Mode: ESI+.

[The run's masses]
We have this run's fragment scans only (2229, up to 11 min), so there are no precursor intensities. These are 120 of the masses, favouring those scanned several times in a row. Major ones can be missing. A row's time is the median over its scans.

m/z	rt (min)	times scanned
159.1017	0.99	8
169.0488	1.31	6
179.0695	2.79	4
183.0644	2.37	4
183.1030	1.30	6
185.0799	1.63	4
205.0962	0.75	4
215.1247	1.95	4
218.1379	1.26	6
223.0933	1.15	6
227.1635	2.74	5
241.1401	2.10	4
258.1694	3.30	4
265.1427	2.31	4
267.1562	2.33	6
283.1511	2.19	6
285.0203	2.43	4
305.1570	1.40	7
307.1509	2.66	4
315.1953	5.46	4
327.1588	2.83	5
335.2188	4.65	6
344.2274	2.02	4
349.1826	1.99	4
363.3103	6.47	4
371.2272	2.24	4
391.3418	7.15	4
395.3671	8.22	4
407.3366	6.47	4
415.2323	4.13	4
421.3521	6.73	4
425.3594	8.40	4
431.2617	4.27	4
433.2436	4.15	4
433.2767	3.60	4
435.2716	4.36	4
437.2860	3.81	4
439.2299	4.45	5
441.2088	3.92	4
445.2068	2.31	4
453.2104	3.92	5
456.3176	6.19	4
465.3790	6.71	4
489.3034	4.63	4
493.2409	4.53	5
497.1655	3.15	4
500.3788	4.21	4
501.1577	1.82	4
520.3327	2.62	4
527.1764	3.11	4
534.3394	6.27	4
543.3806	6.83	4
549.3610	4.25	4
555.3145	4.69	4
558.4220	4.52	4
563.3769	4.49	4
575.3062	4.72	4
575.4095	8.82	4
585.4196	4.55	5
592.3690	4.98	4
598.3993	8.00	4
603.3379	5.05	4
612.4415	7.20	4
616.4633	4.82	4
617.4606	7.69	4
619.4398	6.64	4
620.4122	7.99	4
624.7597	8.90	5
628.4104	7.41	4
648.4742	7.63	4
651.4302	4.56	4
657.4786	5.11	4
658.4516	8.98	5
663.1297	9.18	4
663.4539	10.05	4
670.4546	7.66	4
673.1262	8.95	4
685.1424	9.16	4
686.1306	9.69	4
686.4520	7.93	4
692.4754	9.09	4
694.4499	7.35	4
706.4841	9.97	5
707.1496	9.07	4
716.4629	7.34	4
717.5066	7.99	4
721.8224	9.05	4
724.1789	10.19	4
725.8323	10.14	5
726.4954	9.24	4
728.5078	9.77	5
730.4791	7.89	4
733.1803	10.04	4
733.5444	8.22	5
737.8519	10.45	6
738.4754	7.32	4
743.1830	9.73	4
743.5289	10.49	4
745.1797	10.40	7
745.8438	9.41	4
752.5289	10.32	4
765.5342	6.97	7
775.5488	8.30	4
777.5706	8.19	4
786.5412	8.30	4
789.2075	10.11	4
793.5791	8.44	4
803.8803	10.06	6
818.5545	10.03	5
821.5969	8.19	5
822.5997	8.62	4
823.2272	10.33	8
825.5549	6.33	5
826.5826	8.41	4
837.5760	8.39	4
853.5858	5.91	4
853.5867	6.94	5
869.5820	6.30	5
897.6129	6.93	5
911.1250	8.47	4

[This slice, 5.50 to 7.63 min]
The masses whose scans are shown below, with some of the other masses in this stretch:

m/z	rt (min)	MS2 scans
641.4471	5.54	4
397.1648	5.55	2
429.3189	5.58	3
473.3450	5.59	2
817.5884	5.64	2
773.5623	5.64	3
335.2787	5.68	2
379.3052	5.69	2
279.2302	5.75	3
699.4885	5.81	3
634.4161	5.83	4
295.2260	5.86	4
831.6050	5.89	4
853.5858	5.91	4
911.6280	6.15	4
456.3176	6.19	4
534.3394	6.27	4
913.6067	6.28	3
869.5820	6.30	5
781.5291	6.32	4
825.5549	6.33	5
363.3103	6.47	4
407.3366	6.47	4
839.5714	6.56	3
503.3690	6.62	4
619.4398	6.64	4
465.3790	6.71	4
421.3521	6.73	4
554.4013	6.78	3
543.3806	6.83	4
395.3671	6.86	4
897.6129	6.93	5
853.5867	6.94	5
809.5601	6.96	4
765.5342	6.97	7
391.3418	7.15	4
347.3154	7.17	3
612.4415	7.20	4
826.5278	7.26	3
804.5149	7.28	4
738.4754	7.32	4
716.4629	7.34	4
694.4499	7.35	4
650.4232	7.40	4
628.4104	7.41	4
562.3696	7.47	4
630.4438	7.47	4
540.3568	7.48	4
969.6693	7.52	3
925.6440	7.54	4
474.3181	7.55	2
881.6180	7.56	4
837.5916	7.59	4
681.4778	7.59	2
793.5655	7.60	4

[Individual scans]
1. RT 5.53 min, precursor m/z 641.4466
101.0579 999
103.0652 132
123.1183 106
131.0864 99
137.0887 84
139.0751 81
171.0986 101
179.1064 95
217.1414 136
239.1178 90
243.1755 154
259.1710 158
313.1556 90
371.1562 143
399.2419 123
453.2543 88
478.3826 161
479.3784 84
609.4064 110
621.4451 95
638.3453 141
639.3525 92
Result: Best ion formula, uncertain: C32H65O12+. This scan alone may not settle the call. Much of the strong signal is not assigned to this ion.

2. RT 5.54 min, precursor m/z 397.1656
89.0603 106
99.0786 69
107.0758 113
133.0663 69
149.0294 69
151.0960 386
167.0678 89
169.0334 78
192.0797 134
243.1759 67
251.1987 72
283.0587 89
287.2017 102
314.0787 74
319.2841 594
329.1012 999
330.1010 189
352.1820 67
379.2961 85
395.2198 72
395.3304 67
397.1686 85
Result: Low-mass fragments fit 89.0603 C4H9O2+.

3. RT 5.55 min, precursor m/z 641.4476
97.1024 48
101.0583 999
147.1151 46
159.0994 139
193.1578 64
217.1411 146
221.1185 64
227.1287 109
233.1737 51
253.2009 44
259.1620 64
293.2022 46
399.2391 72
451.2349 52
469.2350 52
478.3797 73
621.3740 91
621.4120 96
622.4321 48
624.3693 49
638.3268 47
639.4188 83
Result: Best ion formula, uncertain: C32H65O12+.

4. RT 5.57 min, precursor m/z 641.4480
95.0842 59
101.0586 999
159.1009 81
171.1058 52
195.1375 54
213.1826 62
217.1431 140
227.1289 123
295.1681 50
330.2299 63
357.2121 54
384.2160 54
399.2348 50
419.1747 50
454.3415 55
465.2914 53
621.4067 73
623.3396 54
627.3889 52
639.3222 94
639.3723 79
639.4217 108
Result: Best ion formula, uncertain: C32H65O12+. (p = 0.61).
Peak assignments:
357.2121 = C15H33O9+
295.1681 = C20H23O2+
217.1431 = C11H21O4+
195.1375 = C12H19O2+
159.1009 = C8H15O3+
101.0586 = C5H9O2+

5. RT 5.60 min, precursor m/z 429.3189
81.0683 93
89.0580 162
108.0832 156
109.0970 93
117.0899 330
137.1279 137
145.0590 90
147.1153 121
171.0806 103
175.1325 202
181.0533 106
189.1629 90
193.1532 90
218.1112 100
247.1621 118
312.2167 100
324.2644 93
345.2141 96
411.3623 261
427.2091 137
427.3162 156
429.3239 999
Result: Not annotated.

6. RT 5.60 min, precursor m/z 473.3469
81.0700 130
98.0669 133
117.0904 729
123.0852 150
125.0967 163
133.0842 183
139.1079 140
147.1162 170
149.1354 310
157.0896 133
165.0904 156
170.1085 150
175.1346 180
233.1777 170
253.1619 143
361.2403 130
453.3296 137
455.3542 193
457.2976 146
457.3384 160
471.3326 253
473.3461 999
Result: Low-mass fragments fit 147.1162 C11H15+, 81.0700 C6H9+.

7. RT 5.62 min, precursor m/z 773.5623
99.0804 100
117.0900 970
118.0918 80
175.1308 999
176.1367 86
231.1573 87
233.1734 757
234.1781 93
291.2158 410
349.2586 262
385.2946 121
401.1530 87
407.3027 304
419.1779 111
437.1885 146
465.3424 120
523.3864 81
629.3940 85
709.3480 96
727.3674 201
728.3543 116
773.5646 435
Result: The ion is C39H81O14+. (p = 0.93). Class: Organooxygen compounds.
Peak assignments:
773.5646 = precursor
465.3424 = C24H49O8+
385.2946 = C22H41O5+
349.2586 = C18H37O6+
291.2158 = C15H31O5+
233.1734 = C12H25O4+
117.0900 = C6H13O2+
99.0804 = C6H11O+

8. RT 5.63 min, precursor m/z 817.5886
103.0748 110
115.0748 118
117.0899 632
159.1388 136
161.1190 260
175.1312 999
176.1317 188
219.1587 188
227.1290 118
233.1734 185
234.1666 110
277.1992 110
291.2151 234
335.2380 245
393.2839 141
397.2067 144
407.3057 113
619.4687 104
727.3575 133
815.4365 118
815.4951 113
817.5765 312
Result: Best ion formula, uncertain: C41H85O15+.

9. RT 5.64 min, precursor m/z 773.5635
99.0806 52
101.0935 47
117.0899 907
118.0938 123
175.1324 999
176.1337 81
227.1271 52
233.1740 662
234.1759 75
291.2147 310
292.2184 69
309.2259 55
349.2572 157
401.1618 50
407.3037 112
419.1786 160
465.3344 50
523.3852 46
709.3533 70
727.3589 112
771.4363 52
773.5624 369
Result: Tentatively CC(O)COC(C)COC(C)COC(C)COC(C)COC(C)COC(C)COC(C)COC(C)COC(C)COC(C)COC(C)COC(C)CO (C39H80O14, [M+H]+). (p = 0.68).
Peak assignments:
773.5624 = precursor
523.3852 = C27H55O9+
349.2572 = C18H37O6+
309.2259 = C15H33O6+
291.2147 = C15H31O5+
233.1740 = C12H25O4+
227.1271 = C12H19O4+
175.1324 = C9H19O3+
117.0899 = C6H13O2+
99.0806 = C6H11O+
Possible structures for C39H80O14 [M+H]+ (probability):
CC(O)COC(C)COC(C)COC(C)COC(C)COC(C)COC(C)COC(C)COC(C)COC(C)COC(C)COC(C)COC(C)CO, p=0.68
none of these, p=0.32

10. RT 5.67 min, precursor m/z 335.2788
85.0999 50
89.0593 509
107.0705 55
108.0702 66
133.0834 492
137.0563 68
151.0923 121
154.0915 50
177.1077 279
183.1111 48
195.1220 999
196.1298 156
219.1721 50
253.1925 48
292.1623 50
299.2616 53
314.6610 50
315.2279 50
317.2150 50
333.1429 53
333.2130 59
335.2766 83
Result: C18H39O5+; most likely C18H38O5 as [M+H]+. No structure assigned. This scan alone may not settle the call. (p = 0.77).
Peak assignments:
335.2766 = precursor
195.1220 = C8H19O5+
107.0705 = C4H11O3+
Possible structures for C18H38O5 [M+H]+ (probability):
2-[2-[2-(2-decoxyethoxy)ethoxy]ethoxy]ethanol, CCCCCCCCCCOCCOCCOCCOCCO, p=0.28
none of these, p=0.72

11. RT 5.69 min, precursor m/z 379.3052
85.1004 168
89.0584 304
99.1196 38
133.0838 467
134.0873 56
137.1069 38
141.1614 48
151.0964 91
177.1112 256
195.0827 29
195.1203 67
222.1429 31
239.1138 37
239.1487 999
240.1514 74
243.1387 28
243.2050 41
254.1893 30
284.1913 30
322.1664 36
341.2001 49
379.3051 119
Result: C20H43O6+; most likely C20H42O6 as [M+H]+. No structure assigned. This scan alone may not settle the call. (p = 0.77).
Peak assignments:
379.3051 = precursor
239.1487 = C10H23O6+
177.1112 = C8H17O4+
151.0964 = C6H15O4+
85.1004 = C6H13+
Possible structures for C20H42O6 [M+H]+ (probability):
2-[2-[2-[2-(2-decoxyethoxy)ethoxy]ethoxy]ethoxy]ethanol, CCCCCCCCCCOCCOCCOCCOCCOCCO, p=0.27
CC(C)CCCCCCCOCCOCCOCCOCCOCCO, p=0.11
CCCCCCC(C)CCOCCOCCOCCOCCOCCO, p=0.03
none of these, p=0.59

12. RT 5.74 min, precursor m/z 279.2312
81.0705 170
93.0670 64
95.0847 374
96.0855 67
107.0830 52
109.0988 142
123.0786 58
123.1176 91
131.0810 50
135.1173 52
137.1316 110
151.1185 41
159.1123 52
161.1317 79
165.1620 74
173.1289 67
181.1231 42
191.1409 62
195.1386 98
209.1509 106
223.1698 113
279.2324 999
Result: The ion is C18H31O2+.

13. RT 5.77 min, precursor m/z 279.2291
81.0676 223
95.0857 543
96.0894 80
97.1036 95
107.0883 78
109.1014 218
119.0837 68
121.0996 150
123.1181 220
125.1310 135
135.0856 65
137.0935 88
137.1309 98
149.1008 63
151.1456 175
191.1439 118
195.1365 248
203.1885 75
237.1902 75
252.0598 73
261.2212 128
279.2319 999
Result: Unknown.

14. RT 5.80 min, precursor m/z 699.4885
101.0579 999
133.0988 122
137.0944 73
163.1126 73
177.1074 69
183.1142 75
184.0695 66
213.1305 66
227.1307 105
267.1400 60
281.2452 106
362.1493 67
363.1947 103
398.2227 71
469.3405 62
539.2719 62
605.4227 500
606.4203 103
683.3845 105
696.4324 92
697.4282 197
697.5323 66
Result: Best ion formula, uncertain: C35H71O13+. This scan alone may not settle the call. Much of the strong signal is not assigned to this ion.

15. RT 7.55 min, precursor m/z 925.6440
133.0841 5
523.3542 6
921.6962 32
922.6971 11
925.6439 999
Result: Best ion formula, uncertain: C46H94NaO16+. Another ion of the same compound would help confirm this.

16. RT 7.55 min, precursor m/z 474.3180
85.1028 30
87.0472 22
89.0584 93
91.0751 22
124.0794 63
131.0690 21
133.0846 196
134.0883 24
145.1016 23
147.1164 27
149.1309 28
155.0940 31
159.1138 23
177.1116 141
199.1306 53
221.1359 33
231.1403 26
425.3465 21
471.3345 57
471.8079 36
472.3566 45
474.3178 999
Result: Low-mass fragments fit 147.1164 C11H15+, 145.1016 C11H13+, 91.0751 C4H11O2+.

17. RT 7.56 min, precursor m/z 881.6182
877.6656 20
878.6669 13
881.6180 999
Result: Best ion formula, uncertain: C44H90NaO15+. Another ion of the same compound would help confirm this.

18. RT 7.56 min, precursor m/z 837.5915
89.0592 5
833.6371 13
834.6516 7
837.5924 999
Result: Best ion formula, uncertain: C42H86NaO14+. Another ion of the same compound would help confirm this.

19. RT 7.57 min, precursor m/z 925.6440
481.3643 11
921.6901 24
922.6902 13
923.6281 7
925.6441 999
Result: Best ion formula, uncertain: C46H94NaO16+. Another ion of the same compound would help confirm this.

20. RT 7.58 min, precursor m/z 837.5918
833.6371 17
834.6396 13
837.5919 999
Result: Best ion formula, uncertain: C42H86NaO14+. Another ion of the same compound would help confirm this.

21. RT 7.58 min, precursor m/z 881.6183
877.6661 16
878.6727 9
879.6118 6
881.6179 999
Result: Best ion formula, uncertain: C44H90NaO15+. Another ion of the same compound would help confirm this.

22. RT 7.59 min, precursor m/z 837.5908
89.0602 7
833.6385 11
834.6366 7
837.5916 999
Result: Best ion formula, uncertain: C42H86NaO14+. Another ion of the same compound would help confirm this.

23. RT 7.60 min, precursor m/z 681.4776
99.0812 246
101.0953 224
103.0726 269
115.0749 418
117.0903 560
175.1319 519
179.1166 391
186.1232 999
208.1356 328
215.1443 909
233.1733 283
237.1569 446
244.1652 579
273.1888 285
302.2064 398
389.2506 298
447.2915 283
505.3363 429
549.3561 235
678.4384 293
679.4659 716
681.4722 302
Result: Unassigned.

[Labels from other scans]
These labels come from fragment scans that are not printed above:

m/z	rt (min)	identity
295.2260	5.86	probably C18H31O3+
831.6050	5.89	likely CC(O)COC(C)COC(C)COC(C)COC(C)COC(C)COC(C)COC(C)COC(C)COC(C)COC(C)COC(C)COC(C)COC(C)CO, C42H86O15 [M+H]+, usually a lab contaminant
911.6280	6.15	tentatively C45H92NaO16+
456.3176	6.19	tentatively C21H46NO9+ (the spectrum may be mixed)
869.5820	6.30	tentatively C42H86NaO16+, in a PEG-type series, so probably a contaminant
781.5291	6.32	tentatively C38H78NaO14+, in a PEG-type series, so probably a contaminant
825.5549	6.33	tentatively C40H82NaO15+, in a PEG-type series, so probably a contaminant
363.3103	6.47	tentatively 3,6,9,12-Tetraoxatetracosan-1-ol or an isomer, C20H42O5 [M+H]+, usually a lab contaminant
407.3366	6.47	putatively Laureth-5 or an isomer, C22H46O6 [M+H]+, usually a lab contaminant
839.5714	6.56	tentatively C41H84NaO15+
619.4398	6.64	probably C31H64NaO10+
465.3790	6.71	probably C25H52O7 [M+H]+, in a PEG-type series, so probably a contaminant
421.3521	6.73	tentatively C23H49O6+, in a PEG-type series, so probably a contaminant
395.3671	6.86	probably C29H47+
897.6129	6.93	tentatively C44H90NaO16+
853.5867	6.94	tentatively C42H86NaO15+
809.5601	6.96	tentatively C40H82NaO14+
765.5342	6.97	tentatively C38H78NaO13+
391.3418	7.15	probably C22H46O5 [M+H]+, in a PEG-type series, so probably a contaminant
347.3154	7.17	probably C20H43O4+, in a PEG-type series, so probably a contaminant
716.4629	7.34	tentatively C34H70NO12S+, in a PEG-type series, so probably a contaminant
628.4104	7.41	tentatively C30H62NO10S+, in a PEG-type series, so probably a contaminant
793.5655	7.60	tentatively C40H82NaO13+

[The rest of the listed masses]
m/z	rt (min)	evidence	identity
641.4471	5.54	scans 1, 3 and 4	tentatively C32H65O12+ (the spectrum may be mixed)
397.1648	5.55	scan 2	unassigned
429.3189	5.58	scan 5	unassigned
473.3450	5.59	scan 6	unassigned
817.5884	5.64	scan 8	tentatively C41H85O15+
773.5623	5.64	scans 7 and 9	tentatively CC(O)COC(C)COC(C)COC(C)COC(C)COC(C)COC(C)COC(C)COC(C)COC(C)COC(C)COC(C)COC(C)CO, C39H80O14 [M+H]+, usually a lab contaminant
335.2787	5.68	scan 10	probably C18H38O5 [M+H]+
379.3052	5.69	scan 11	probably C20H42O6 [M+H]+
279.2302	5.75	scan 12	probably C18H31O2+
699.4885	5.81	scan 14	tentatively C35H71O13+ (the spectrum may be mixed)
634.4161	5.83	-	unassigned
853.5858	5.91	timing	probably [M+Na]+ of the molecule that gives 831.6050 (C42H86O15), usually a lab contaminant
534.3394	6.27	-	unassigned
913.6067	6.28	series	probably a PEG-type polymer or detergent, in a series 44.026 Da apart in neutral mass
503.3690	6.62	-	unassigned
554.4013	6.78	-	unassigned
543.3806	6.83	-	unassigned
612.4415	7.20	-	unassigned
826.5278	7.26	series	probably a PEG-type polymer or detergent, in a series 44.026 Da apart in neutral mass
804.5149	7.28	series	probably a PEG-type polymer or detergent, in a series 44.026 Da apart in neutral mass
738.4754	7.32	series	probably a PEG-type polymer or detergent, in a series 44.026 Da apart in neutral mass
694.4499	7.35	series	probably a PEG-type polymer or detergent, in a series 44.026 Da apart in neutral mass
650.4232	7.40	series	probably a PEG-type polymer or detergent, in a series 44.026 Da apart in neutral mass
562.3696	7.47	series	probably a PEG-type polymer or detergent, in a series 44.026 Da apart in neutral mass
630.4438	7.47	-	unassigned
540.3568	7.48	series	probably a PEG-type polymer or detergent, in a series 44.026 Da apart in neutral mass
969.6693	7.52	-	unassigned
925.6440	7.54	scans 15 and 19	tentatively C46H94NaO16+
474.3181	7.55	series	probably a PEG-type polymer or detergent, in a series 44.026 Da apart in neutral mass
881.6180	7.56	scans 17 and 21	tentatively C44H90NaO15+
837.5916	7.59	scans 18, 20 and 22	tentatively C42H86NaO14+
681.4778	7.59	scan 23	unassigned

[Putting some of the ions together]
- At 5.89 min, 2 masses probably come from one molecule, likely CC(O)COC(C)COC(C)COC(C)COC(C)COC(C)COC(C)COC(C)COC(C)COC(C)COC(C)COC(C)COC(C)COC(C)CO (C42H86O15), usually a lab contaminant: 831.6050 [M+H]+ and 853.5858 [M+Na]+.